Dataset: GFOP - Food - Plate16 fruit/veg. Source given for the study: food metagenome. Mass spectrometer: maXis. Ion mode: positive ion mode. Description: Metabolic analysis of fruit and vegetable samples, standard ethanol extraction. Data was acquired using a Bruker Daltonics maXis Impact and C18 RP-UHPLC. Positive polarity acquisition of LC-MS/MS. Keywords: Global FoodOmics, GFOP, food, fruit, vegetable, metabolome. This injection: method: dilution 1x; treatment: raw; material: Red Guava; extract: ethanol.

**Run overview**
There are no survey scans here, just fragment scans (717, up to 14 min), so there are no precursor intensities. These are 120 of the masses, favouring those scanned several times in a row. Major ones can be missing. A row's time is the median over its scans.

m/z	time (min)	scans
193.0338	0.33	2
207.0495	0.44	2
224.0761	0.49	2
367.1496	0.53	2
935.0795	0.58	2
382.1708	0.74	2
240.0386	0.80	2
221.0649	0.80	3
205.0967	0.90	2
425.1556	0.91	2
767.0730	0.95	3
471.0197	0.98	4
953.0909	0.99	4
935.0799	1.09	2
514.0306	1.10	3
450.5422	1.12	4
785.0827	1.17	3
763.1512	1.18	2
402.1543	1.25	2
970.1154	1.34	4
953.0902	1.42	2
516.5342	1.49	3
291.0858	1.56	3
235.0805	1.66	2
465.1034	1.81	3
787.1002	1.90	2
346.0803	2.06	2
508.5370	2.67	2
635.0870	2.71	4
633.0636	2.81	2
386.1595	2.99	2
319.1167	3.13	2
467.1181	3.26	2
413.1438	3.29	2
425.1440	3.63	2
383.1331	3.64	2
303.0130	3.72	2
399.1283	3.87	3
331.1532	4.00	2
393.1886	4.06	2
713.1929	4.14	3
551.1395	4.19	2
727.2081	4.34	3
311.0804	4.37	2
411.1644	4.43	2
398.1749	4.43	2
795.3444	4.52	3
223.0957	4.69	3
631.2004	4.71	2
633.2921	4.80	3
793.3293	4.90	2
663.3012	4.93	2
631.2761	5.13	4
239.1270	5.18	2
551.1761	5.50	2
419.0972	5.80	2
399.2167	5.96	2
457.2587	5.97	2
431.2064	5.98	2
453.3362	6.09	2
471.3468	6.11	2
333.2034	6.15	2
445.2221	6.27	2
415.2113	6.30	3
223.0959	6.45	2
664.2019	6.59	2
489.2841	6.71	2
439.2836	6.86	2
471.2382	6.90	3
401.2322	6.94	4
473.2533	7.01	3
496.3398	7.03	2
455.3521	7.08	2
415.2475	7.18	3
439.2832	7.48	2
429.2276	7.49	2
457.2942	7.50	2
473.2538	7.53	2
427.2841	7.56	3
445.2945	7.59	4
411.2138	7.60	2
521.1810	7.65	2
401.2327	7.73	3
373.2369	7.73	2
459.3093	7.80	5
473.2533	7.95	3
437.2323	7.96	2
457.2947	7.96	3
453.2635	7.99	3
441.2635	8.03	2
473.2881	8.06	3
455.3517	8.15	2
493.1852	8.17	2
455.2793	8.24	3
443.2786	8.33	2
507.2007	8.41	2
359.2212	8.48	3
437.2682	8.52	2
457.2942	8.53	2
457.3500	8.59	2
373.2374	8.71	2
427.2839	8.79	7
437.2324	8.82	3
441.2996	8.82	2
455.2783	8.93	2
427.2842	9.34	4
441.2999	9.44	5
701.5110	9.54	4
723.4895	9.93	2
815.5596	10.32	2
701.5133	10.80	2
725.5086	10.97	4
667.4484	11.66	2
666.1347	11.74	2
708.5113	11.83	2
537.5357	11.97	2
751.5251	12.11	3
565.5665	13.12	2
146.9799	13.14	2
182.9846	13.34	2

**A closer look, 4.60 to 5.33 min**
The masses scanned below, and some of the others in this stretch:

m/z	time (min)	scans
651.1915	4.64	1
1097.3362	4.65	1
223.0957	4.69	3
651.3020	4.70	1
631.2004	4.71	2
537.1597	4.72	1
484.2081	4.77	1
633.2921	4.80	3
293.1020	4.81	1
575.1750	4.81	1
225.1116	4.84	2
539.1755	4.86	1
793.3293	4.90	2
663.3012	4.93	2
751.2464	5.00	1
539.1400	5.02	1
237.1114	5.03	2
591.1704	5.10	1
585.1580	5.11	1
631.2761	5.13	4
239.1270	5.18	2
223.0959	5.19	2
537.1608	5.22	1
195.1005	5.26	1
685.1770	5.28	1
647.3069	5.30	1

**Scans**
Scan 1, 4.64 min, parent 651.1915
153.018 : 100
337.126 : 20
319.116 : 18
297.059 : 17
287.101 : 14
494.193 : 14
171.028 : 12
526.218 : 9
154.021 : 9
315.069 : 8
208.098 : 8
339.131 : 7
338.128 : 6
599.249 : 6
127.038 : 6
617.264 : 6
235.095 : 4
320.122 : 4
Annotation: Ion formula C30H35O16+; adduct and structure open. Confidence 0.93.
Peak formulas, by exact mass:
  494.193: C28H30O8+•
  319.116: C17H19O6+
  297.059: C13H13O8+
  171.028: C7H7O5+
  153.018: C7H5O4+
  127.038: C6H7O3+

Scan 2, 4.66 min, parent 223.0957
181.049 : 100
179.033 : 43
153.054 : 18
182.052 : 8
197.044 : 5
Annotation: Likely formula C12H14O4 ([M+H]+, ion C12H15O4+). Confidence 0.98.
Peak formulas, by exact mass:
  181.049: C9H9O4+ (loss of C3H6)
  179.033: C9H7O4+ (loss of C3H8)
  153.054: C8H9O3+ (loss of C4H6O)

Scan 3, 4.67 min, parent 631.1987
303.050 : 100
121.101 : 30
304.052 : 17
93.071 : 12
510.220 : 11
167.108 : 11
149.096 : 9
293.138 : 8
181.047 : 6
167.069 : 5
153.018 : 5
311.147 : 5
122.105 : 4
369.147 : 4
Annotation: [M+H]+ of C31H34O14; a weak lead is Cypellogin A, CC(C)(O)C1CC=C(C(=O)OCC2OC(Oc3c(-c4ccc(O)c(O)c4)oc4cc(O)cc(O)c4c3=O)C(O)C(O)C2O)CC1 or something close to it. Confidence 0.52. Likely class: Flavonoids.
Peak formulas, by exact mass:
  369.147: C25H21O3+
  311.147: C16H23O6+
  303.050: C15H11O7+
  293.138: C16H21O5+
  167.069: C9H11O3+
  153.018: C7H5O4+
  149.096: C10H13O+
  121.101: C9H13+

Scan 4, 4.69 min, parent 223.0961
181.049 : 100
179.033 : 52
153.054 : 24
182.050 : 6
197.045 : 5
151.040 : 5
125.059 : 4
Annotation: Likely formula C12H14O4 ([M+H]+, ion C12H15O4+). Confidence 0.98.
Peak formulas, by exact mass:
  181.049: C9H9O4+ (loss of C3H6)
  179.033: C9H7O4+ (loss of C3H8)
  153.054: C8H9O3+ (loss of C4H6O)
  125.059: C7H9O2+ (loss of C5H6O2)

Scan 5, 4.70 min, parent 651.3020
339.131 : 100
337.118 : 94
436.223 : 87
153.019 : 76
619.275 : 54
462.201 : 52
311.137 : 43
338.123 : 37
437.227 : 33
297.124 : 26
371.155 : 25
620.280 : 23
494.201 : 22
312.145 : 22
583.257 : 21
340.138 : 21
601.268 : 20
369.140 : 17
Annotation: Ion formula probably C34H43N4O9+. This ion alone may not settle the call. Confidence 0.87.
Peak formulas, by exact mass:
  619.275: C33H39N4O8+ (loss of CH4O)
  494.201: C22H30N4O9+•
  462.201: C26H28N3O5+
  436.223: C25H30N3O4+
  371.155: C15H23N4O7+
  369.140: C15H21N4O7+
  340.138: C16H22NO7+
  339.131: C16H21NO7+•
  337.118: C19H17N2O4+
  312.145: C15H22NO6+
  311.137: C18H19N2O3+
  297.124: C17H17N2O3+

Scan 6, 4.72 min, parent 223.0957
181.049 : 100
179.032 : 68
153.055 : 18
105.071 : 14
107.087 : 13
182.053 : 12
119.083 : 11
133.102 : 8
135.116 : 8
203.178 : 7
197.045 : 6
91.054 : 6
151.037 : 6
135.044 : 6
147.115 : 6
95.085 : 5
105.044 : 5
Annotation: Ion formula probably C12H15O4+. The call may need more than this one scan. Confidence 0.84.
Peak formulas, by exact mass:
  181.049: C9H9O4+ (loss of C3H6)
  153.055: C8H9O3+ (loss of C4H6O)
  135.116: C10H15+ (loss of C2O4)
  135.044: C8H7O2+ (loss of C4H8O2)
  95.085: C7H11+
  91.054: C7H7+

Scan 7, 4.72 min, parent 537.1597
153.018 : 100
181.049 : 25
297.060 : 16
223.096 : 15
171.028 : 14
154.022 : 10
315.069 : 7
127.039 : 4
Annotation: Likely formula C25H28O13 ([M+H]+, ion C25H29O13+). Confidence 0.90. Likely class: Organooxygen compounds.
Peak formulas, by exact mass:
  315.069: C13H15O9+
  297.060: C13H13O8+
  223.096: C12H15O4+
  181.049: C9H9O4+
  171.028: C7H7O5+
  153.018: C7H5O4+
  127.039: C6H7O3+
Structure candidates for C25H28O13 [M+H]+, most likely first:
  11% Cc1c(O)c2c(c(C)c1OC1OC(COC(=O)c3cc(O)c(O)c(O)c3)C(O)C(O)C1O)OC(C)CC2=O (in silico)
  89% not listed

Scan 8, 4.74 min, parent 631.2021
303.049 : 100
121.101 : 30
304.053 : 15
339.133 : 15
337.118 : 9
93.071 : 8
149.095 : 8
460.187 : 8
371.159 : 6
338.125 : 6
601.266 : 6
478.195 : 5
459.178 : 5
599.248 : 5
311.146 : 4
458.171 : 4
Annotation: [M+H]+ of C31H34O14; a weak lead is Cypellogin A, CC(C)(O)C1CC=C(C(=O)OCC2OC(Oc3c(-c4ccc(O)c(O)c4)oc4cc(O)cc(O)c4c3=O)C(O)C(O)C2O)CC1 or something close to it. Confidence 0.52. Likely class: Flavonoids.
Peak formulas, by exact mass:
  459.178: C28H27O6+
  303.049: C15H11O7+
  149.095: C10H13O+
  121.101: C9H13+
  93.071: C7H9+

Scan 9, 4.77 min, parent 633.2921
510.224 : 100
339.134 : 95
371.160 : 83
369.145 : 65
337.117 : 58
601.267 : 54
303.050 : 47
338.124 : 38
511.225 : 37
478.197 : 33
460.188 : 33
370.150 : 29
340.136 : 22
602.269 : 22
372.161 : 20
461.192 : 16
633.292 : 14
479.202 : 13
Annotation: Tentatively C=CC1=C(C)C(Cc2[nH]c(C3c4[nH]c(CC5NC(=O)C(C)=C5CCO)c(C)c4C(=O)C3C(=O)OC)c(CCC(=O)O)c2C)NC1=O (C34H40N4O8, [M+H]+). Confidence 0.63. Likely class: Tetrapyrroles and derivatives.
Peak formulas, by exact mass:
  633.292: C34H41N4O8+ precursor
  601.267: C33H37N4O7+ (loss of CH4O)
  510.224: C27H32N3O7+
  478.197: C26H28N3O6+
  371.160: C20H23N2O5+
  369.145: C20H21N2O5+
  339.134: C19H19N2O4+
  338.124: C16H20NO7+
  337.117: C19H17N2O4+
Structure candidates for C34H40N4O8 [M+H]+, most likely first:
  63% C=CC1=C(C)C(Cc2[nH]c(C3c4[nH]c(CC5NC(=O)C(C)=C5CCO)c(C)c4C(=O)C3C(=O)OC)c(CCC(=O)O)c2C)NC1=O
  37% not listed

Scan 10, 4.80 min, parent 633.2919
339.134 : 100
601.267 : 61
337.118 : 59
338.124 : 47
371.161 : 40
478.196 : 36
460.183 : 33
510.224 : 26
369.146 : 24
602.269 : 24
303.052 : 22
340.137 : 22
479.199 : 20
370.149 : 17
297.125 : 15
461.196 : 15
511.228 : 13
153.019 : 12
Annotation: Tentatively C=CC1=C(C)C(Cc2[nH]c(C3c4[nH]c(CC5NC(=O)C(C)=C5CCO)c(C)c4C(=O)C3C(=O)OC)c(CCC(=O)O)c2C)NC1=O (C34H40N4O8, [M+H]+). Confidence 0.65. Likely class: Tetrapyrroles and derivatives.
Peak formulas, by exact mass:
  601.267: C33H37N4O7+ (loss of CH4O)
  478.196: C26H28N3O6+
  461.196: C28H29O6+
  460.183: C23H28N2O8+•
  371.161: C20H23N2O5+
  370.149: C17H24NO8+
  369.146: C20H21N2O5+
  339.134: C19H19N2O4+
  338.124: C16H20NO7+
  337.118: C19H17N2O4+
  297.125: C20H15N3+•
  153.019: C7H5O4+
Structure candidates for C34H40N4O8 [M+H]+, most likely first:
  65% C=CC1=C(C)C(Cc2[nH]c(C3c4[nH]c(CC5NC(=O)C(C)=C5CCO)c(C)c4C(=O)C3C(=O)OC)c(CCC(=O)O)c2C)NC1=O
  35% not listed

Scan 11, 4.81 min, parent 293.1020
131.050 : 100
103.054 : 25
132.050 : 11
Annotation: Ion formula C15H17O6+; adduct and structure open. Confidence 1.00. Likely class: Cinnamic acids and derivatives.
Peak formulas, by exact mass:
  131.050: C9H7O+
  103.054: C8H7+
Structure candidates for C15H18O7 [M+H-H2O]+, most likely first:
  7% 1-O-trans-cinnamoyl-beta-D-glucopyranose, O=C(C=Cc1ccccc1)OC1OC(CO)C(O)C(O)C1O
  7% t-Cinnamoyl glucose, O=C(C=Cc1ccccc1)OCC1OC(O)C(O)C(O)C1O
  86% not listed

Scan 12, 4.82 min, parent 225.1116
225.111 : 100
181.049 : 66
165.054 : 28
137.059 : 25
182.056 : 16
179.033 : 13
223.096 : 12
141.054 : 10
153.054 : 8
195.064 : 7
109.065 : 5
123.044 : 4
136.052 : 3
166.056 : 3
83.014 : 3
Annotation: Likely formula C12H16O4 ([M+H]+, ion C12H17O4+). Confidence 0.98. Likely class: Organooxygen compounds.
Peak formulas, by exact mass:
  225.111: C12H17O4+ precursor
  195.064: C10H11O4+ (loss of C2H6)
  181.049: C9H9O4+ (loss of C3H8)
  165.054: C9H9O3+ (loss of C3H8O)
  153.054: C8H9O3+ (loss of C4H8O)
  141.054: C7H9O3+ (loss of C5H8O)
  137.059: C8H9O2+ (loss of C4H8O2)
  123.044: C7H7O2+
  109.065: C7H9O+

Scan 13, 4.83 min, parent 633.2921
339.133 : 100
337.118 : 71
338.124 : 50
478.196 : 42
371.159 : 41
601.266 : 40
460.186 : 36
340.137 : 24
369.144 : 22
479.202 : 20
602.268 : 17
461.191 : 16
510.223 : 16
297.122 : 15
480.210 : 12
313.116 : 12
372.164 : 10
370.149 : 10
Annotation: Tentatively C=CC1=C(C)C(Cc2[nH]c(C3c4[nH]c(CC5NC(=O)C(C)=C5CCO)c(C)c4C(=O)C3C(=O)OC)c(CCC(=O)O)c2C)NC1=O (C34H40N4O8, [M+H]+). Confidence 0.67. Likely class: Tetrapyrroles and derivatives.
Peak formulas, by exact mass:
  601.266: C33H37N4O7+ (loss of CH4O)
  510.223: C27H32N3O7+
  480.210: C26H30N3O6+
  478.196: C26H28N3O6+
  460.186: C26H26N3O5+
  371.159: C20H23N2O5+
  369.144: C20H21N2O5+
  339.133: C19H19N2O4+
  338.124: C16H20NO7+
  337.118: C19H17N2O4+
  313.116: C17H17N2O4+
  297.122: C17H17N2O3+
Structure candidates for C34H40N4O8 [M+H]+, most likely first:
  67% C=CC1=C(C)C(Cc2[nH]c(C3c4[nH]c(CC5NC(=O)C(C)=C5CCO)c(C)c4C(=O)C3C(=O)OC)c(CCC(=O)O)c2C)NC1=O
  33% not listed

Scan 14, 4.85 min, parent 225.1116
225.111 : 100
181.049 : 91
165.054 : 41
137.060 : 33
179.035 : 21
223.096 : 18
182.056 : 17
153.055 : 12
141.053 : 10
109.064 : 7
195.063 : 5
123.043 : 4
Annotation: Likely formula C12H16O4 ([M+H]+, ion C12H17O4+). Confidence 0.98. Likely class: Organooxygen compounds.
Peak formulas, by exact mass:
  225.111: C12H17O4+ precursor
  181.049: C9H9O4+ (loss of C3H8)
  165.054: C9H9O3+ (loss of C3H8O)
  153.055: C8H9O3+ (loss of C4H8O)
  137.060: C8H9O2+ (loss of C4H8O2)
  123.043: C7H7O2+
  109.064: C7H9O+

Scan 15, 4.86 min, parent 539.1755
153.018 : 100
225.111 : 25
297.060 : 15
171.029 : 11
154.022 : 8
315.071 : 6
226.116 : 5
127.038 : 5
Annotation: Likely formula C25H30O13 ([M+H]+, ion C25H31O13+). Confidence 0.99. Likely class: Organooxygen compounds.
Peak formulas, by exact mass:
  315.071: C13H15O9+
  297.060: C13H13O8+
  225.111: C12H17O4+
  171.029: C7H7O5+
  153.018: C7H5O4+
  127.038: C6H7O3+

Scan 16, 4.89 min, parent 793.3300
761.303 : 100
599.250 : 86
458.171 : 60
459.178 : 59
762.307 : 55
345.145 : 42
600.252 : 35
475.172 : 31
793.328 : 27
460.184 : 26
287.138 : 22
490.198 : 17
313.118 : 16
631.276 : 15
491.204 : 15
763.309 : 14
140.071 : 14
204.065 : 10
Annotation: Likely formula C40H48N4O13 ([M+H]+, ion C40H49N4O13+). Confidence 0.97. Likely class: Tetrapyrroles and derivatives.
Peak formulas, by exact mass:
  793.328: C40H49N4O13+ precursor
  762.307: C39H46N4O12+•
  761.303: C39H45N4O12+ (loss of CH4O)
  631.276: C34H39N4O8+
  475.172: C23H27N2O9+
  458.171: C26H24N3O5+
  345.145: C18H21N2O5+
  313.118: C17H17N2O4+
  287.138: C16H19N2O3+
  204.065: C11H10NO3+
  140.071: C7H10NO2+

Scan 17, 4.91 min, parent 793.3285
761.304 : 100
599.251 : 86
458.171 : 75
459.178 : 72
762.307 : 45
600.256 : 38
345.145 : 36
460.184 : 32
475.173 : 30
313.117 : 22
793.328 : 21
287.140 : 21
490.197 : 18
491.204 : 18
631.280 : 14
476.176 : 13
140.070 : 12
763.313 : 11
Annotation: Likely formula C40H48N4O13 ([M+H]+, ion C40H49N4O13+). Confidence 0.97. Likely class: Tetrapyrroles and derivatives.
Peak formulas, by exact mass:
  793.328: C40H49N4O13+ precursor
  761.304: C39H45N4O12+ (loss of CH4O)
  491.204: C29H31O7+
  490.197: C27H28N3O6+
  459.178: C28H27O6+
  458.171: C26H24N3O5+
  345.145: C18H21N2O5+
  313.117: C17H17N2O4+
  287.140: C16H19N2O3+
  140.070: C7H10NO2+

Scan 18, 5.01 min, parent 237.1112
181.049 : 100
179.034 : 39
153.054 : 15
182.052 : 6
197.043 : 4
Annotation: Likely formula C13H16O4 ([M+H]+, ion C13H17O4+). Confidence 0.99. Likely class: Organooxygen compounds.
Peak formulas, by exact mass:
  181.049: C9H9O4+ (loss of C4H8)
  179.034: C9H7O4+ (loss of C4H10)
  153.054: C8H9O3+ (loss of C5H8O)
Structure candidates for C13H16O4 [M+H]+, most likely first:
  20% CC(C)=CCc1c(O)c(C)c(O)c(C=O)c1O (in silico)
  5% 2,4-dihydroxy-6-methoxy-3-(3-methylbut-2-enyl)benzaldehyde, COc1cc(O)c(CC=C(C)C)c(O)c1C=O
  75% not listed

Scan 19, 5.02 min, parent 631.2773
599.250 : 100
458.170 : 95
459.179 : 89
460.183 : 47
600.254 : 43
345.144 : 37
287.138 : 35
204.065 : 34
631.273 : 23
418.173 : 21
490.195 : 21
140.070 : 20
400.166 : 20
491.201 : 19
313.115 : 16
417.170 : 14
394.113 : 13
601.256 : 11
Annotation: Tentatively C=CC1=C(C)C(=Cc2[nH]c(C3c4[nH]c(CC5NC(=O)C(C)=C5CCO)c(C)c4C(=O)C3C(=O)OC)c(CCC(=O)O)c2C)NC1=O (C34H38N4O8, [M+H]+). Confidence 0.65. Likely class: Tetrapyrroles and derivatives.
Peak formulas, by exact mass:
  631.273: C34H39N4O8+ precursor
  599.250: C33H35N4O7+ (loss of CH4O)
  490.195: C27H28N3O6+
  460.183: C23H28N2O8+•
  459.179: C28H27O6+
  458.170: C26H24N3O5+
  418.173: C21H26N2O7+•
  417.170: C26H25O5+
  400.166: C24H22N3O3+
  394.113: C16H18N4O8+•
  345.144: C18H21N2O5+
  287.138: C16H19N2O3+
  204.065: C11H10NO3+
  140.070: C7H10NO2+
Structure candidates for C34H38N4O8 [M+H]+, most likely first:
  65% C=CC1=C(C)C(=Cc2[nH]c(C3c4[nH]c(CC5NC(=O)C(C)=C5CCO)c(C)c4C(=O)C3C(=O)OC)c(CCC(=O)O)c2C)NC1=O
  4% C=CC1=C(C)C(c2[nH]c(C3c4[nH]c(Cc5[nH]c(C=O)c(C)c5CCO)c(C)c4C(=O)C3C(=O)OC)c(CCC(=O)O)c2C)NC1=O
  31% not listed

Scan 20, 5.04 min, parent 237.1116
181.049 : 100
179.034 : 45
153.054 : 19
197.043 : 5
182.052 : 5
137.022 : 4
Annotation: Likely formula C13H16O4 ([M+H]+, ion C13H17O4+). Confidence 0.99. Likely class: Organooxygen compounds.
Peak formulas, by exact mass:
  181.049: C9H9O4+ (loss of C4H8)
  179.034: C9H7O4+ (loss of C4H10)
  153.054: C8H9O3+ (loss of C5H8O)
  137.022: C7H5O3+
Structure candidates for C13H16O4 [M+H]+, most likely first:
  20% CC(C)=CCc1c(O)c(C)c(O)c(C=O)c1O (in silico)
  5% 2,4-dihydroxy-6-methoxy-3-(3-methylbut-2-enyl)benzaldehyde, COc1cc(O)c(CC=C(C)C)c(O)c1C=O
  75% not listed

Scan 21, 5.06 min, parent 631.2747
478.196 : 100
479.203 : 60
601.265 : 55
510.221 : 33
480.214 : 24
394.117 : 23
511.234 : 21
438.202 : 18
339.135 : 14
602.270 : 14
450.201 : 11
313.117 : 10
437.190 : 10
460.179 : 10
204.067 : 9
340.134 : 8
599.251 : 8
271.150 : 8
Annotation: Tentatively C=CC1=C(C)C(=Cc2[nH]c(C3c4[nH]c(CC5NC(=O)C(C)=C5CCO)c(C)c4C(=O)C3C(=O)OC)c(CCC(=O)O)c2C)NC1=O (C34H38N4O8, [M+H]+). Confidence 0.58. Likely class: Tetrapyrroles and derivatives. This scan alone may not settle the call.
Peak formulas, by exact mass:
  601.265: C33H37N4O7+ (loss of CH2O)
  599.251: C33H35N4O7+ (loss of CH4O)
  510.221: C27H32N3O7+
  479.203: C26H29N3O6+•
  478.196: C26H28N3O6+
  450.201: C25H28N3O5+
  438.202: C24H28N3O5+
  394.117: C24H16N3O3+
  340.134: C23H18NO2+
  339.135: C22H17N3O+•
  313.117: C17H17N2O4+
  271.150: C9H23N2O7+
Structure candidates for C34H38N4O8 [M+H]+, most likely first:
  58% C=CC1=C(C)C(=Cc2[nH]c(C3c4[nH]c(CC5NC(=O)C(C)=C5CCO)c(C)c4C(=O)C3C(=O)OC)c(CCC(=O)O)c2C)NC1=O
  3% C=CC1=C(C)C(c2[nH]c(C3c4[nH]c(Cc5[nH]c(C=O)c(C)c5CCO)c(C)c4C(=O)C3C(=O)OC)c(CCC(=O)O)c2C)NC1=O
  39% not listed

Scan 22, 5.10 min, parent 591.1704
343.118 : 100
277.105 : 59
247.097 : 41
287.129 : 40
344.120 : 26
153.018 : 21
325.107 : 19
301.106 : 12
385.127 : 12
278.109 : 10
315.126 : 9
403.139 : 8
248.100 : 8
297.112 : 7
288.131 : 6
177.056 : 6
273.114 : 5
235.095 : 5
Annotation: Likely formula C28H30O14 ([M+H]+, ion C28H31O14+). Confidence 0.99.
Peak formulas, by exact mass:
  403.139: C21H23O8+
  385.127: C21H21O7+
  343.118: C19H19O6+
  325.107: C19H17O5+
  301.106: C17H17O5+
  297.112: C18H17O4+
  287.129: C17H19O4+
  247.097: C14H15O4+
  153.018: C7H5O4+

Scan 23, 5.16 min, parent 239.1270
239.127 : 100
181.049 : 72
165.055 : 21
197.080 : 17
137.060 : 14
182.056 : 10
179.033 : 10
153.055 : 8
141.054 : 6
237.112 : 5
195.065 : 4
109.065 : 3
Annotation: Likely formula C13H18O4 ([M+H]+, ion C13H19O4+). Confidence 0.83.
Peak formulas, by exact mass:
  239.127: C13H19O4+ precursor
  197.080: C10H13O4+ (loss of C3H6)
  195.065: C10H11O4+ (loss of C3H8)
  181.049: C9H9O4+ (loss of C4H10)
  165.055: C9H9O3+ (loss of C4H10O)
  153.055: C8H9O3+ (loss of C5H10O)
  141.054: C7H9O3+ (loss of C6H10O)
  137.060: C8H9O2+
  109.065: C7H9O+
Structure candidates for C13H18O4 [M+H]+, most likely first:
  7% COc1cc(O)c(CCC(C)C)c(O)c1C=O (in silico)
  3% COc1cc(O)c(C=O)c(O)c1CCC(C)C (in silico)
  90% not listed

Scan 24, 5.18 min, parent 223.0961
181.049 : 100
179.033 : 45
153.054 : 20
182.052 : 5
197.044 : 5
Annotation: Ion formula C12H15O4+; adduct and structure open. Confidence 1.00.
Peak formulas, by exact mass:
  181.049: C9H9O4+ (loss of C3H6)
  179.033: C9H7O4+ (loss of C3H8)
  153.054: C8H9O3+ (loss of C4H6O)

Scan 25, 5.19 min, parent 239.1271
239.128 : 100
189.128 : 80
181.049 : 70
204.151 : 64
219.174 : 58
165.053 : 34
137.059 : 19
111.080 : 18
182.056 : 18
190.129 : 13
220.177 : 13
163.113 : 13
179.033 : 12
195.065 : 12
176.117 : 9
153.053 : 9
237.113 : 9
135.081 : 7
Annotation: Ion formula probably C13H19O4+. This scan alone may not settle the call.

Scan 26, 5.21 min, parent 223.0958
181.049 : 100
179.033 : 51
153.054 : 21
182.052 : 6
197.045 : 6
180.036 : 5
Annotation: Ion formula C12H15O4+; adduct and structure open. Confidence 1.00.
Peak formulas, by exact mass:
  181.049: C9H9O4+ (loss of C3H6)
  179.033: C9H7O4+ (loss of C3H8)
  153.054: C8H9O3+ (loss of C4H6O)

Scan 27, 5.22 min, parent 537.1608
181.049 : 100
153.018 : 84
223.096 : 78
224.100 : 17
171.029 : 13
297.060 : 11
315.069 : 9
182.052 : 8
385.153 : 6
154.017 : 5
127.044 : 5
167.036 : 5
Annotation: Likely formula C25H28O13 ([M+H]+, ion C25H29O13+). Confidence 0.90. Likely class: Organooxygen compounds.
Peak formulas, by exact mass:
  315.069: C13H15O9+
  297.060: C13H13O8+
  223.096: C12H15O4+
  181.049: C9H9O4+
  171.029: C7H7O5+
  153.018: C7H5O4+
Structure candidates for C25H28O13 [M+H]+, most likely first:
  11% Cc1c(O)c2c(c(C)c1OC1OC(COC(=O)c3cc(O)c(O)c(O)c3)C(O)C(O)C1O)OC(C)CC2=O (in silico)
  89% not listed

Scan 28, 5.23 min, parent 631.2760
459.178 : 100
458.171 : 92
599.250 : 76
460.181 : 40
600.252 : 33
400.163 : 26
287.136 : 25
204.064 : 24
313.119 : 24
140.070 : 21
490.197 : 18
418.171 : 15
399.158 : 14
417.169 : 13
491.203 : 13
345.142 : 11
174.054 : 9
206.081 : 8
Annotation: Tentatively C=CC1=C(C)C(=Cc2[nH]c(C3c4[nH]c(CC5NC(=O)C(C)=C5CCO)c(C)c4C(=O)C3C(=O)OC)c(CCC(=O)O)c2C)NC1=O (C34H38N4O8, [M+H]+). Confidence 0.66. Likely class: Tetrapyrroles and derivatives.
Peak formulas, by exact mass:
  599.250: C33H35N4O7+ (loss of CH4O)
  491.203: C27H29N3O6+•
  490.197: C27H28N3O6+
  458.171: C26H24N3O5+
  417.169: C26H25O5+
  400.163: C21H24N2O6+•
  399.158: C26H23O4+
  345.142: C15H23NO8+•
  313.119: C17H17N2O4+
  287.136: C13H21NO6+•
  206.081: C11H12NO3+
  204.064: C11H10NO3+
  174.054: C10H8NO2+
  140.070: C7H10NO2+
Structure candidates for C34H38N4O8 [M+H]+, most likely first:
  66% C=CC1=C(C)C(=Cc2[nH]c(C3c4[nH]c(CC5NC(=O)C(C)=C5CCO)c(C)c4C(=O)C3C(=O)OC)c(CCC(=O)O)c2C)NC1=O
  4% C=CC1=C(C)C(c2[nH]c(C3c4[nH]c(Cc5[nH]c(C=O)c(C)c5CCO)c(C)c4C(=O)C3C(=O)OC)c(CCC(=O)O)c2C)NC1=O
  30% not listed

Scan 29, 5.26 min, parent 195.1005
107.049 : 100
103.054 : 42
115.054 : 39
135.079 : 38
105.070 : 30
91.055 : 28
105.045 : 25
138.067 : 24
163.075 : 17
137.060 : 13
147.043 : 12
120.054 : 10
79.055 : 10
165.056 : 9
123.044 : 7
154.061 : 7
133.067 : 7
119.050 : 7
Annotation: Likely formula C11H14O3 ([M+H]+, ion C11H15O3+). Confidence 0.91. Likely class: Phenols.
Peak formulas, by exact mass:
  163.075: C10H11O2+ (loss of CH4O)
  147.043: C9H7O2+
  138.067: C8H10O2+•
  137.060: C8H9O2+ (loss of C3H6O)
  123.044: C7H7O2+ (loss of C4H8O)
  119.050: C8H7O+ (loss of C3H8O2)
  115.054: C9H7+
  107.049: C7H7O+ (loss of C4H8O2)
  105.070: C8H9+ (loss of C3H6O3)
  103.054: C8H7+ (loss of C3H8O3)
  79.055: C6H7+
Structure candidates for C11H14O3 [M+H]+, most likely first:
  32% 2,6-Dimethoxy-4-(1-propenyl)phenol, CC=Cc1cc(OC)c(O)c(OC)c1
  4% 2,4-dimethoxy-6-[(E)-prop-1-enyl]phenol, CC=Cc1cc(OC)cc(OC)c1O
  64% not listed

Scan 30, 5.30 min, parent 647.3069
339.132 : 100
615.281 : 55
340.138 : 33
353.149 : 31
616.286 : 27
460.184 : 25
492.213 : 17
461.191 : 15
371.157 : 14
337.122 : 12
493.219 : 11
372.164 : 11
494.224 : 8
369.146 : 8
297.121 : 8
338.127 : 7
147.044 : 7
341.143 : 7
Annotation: Ion formula probably C35H43N4O8+. Confidence 0.73. Likely class: Tetrapyrroles and derivatives.
Peak formulas, by exact mass:
  615.281: C34H39N4O7+ (loss of CH4O)
  492.213: C27H30N3O6+
  461.191: C23H29N2O8+
  460.184: C26H26N3O5+
  372.164: C17H26NO8+
  371.157: C15H23N4O7+
  369.146: C20H21N2O5+
  353.149: C20H21N2O4+
  339.132: C19H19N2O4+
  338.127: C22H16N3O+
  337.122: C24H17O2+
  297.121: C17H17N2O3+
  147.044: C9H7O2+

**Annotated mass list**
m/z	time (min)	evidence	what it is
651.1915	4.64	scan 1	C30H35O16+
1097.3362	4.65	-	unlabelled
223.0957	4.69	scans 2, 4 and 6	probably C12H14O4 [M+H]+
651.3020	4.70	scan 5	tentatively C34H43N4O9+
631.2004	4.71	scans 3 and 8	tentatively Cypellogin A or an isomer, C31H34O14 [M+H]+
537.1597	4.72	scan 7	probably C25H28O13 [M+H]+
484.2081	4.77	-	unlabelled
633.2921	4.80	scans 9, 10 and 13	tentatively C=CC1=C(C)C(Cc2[nH]c(C3c4[nH]c(CC5NC(=O)C(C)=C5CCO)c(C)c4C(=O)C3C(=O)OC)c(CCC(=O)O)c2C)NC1=O, C34H40N4O8 [M+H]+
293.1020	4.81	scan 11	C15H17O6+
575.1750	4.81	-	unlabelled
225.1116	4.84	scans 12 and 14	probably C12H16O4 [M+H]+
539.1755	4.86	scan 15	probably C25H30O13 [M+H]+
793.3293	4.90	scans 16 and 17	probably C40H48N4O13 [M+H]+
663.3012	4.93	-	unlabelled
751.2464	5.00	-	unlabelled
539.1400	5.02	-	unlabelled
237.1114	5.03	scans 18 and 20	probably C13H16O4 [M+H]+
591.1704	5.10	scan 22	probably C28H30O14 [M+H]+
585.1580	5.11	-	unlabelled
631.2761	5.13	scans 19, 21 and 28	tentatively C=CC1=C(C)C(=Cc2[nH]c(C3c4[nH]c(CC5NC(=O)C(C)=C5CCO)c(C)c4C(=O)C3C(=O)OC)c(CCC(=O)O)c2C)NC1=O, C34H38N4O8 [M+H]+
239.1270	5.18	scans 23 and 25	probably C13H18O4 [M+H]+
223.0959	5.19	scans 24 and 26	C12H15O4+
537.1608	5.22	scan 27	probably C25H28O13 [M+H]+
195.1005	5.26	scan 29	probably C11H14O3 [M+H]+
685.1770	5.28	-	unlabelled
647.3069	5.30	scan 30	tentatively C35H43N4O8+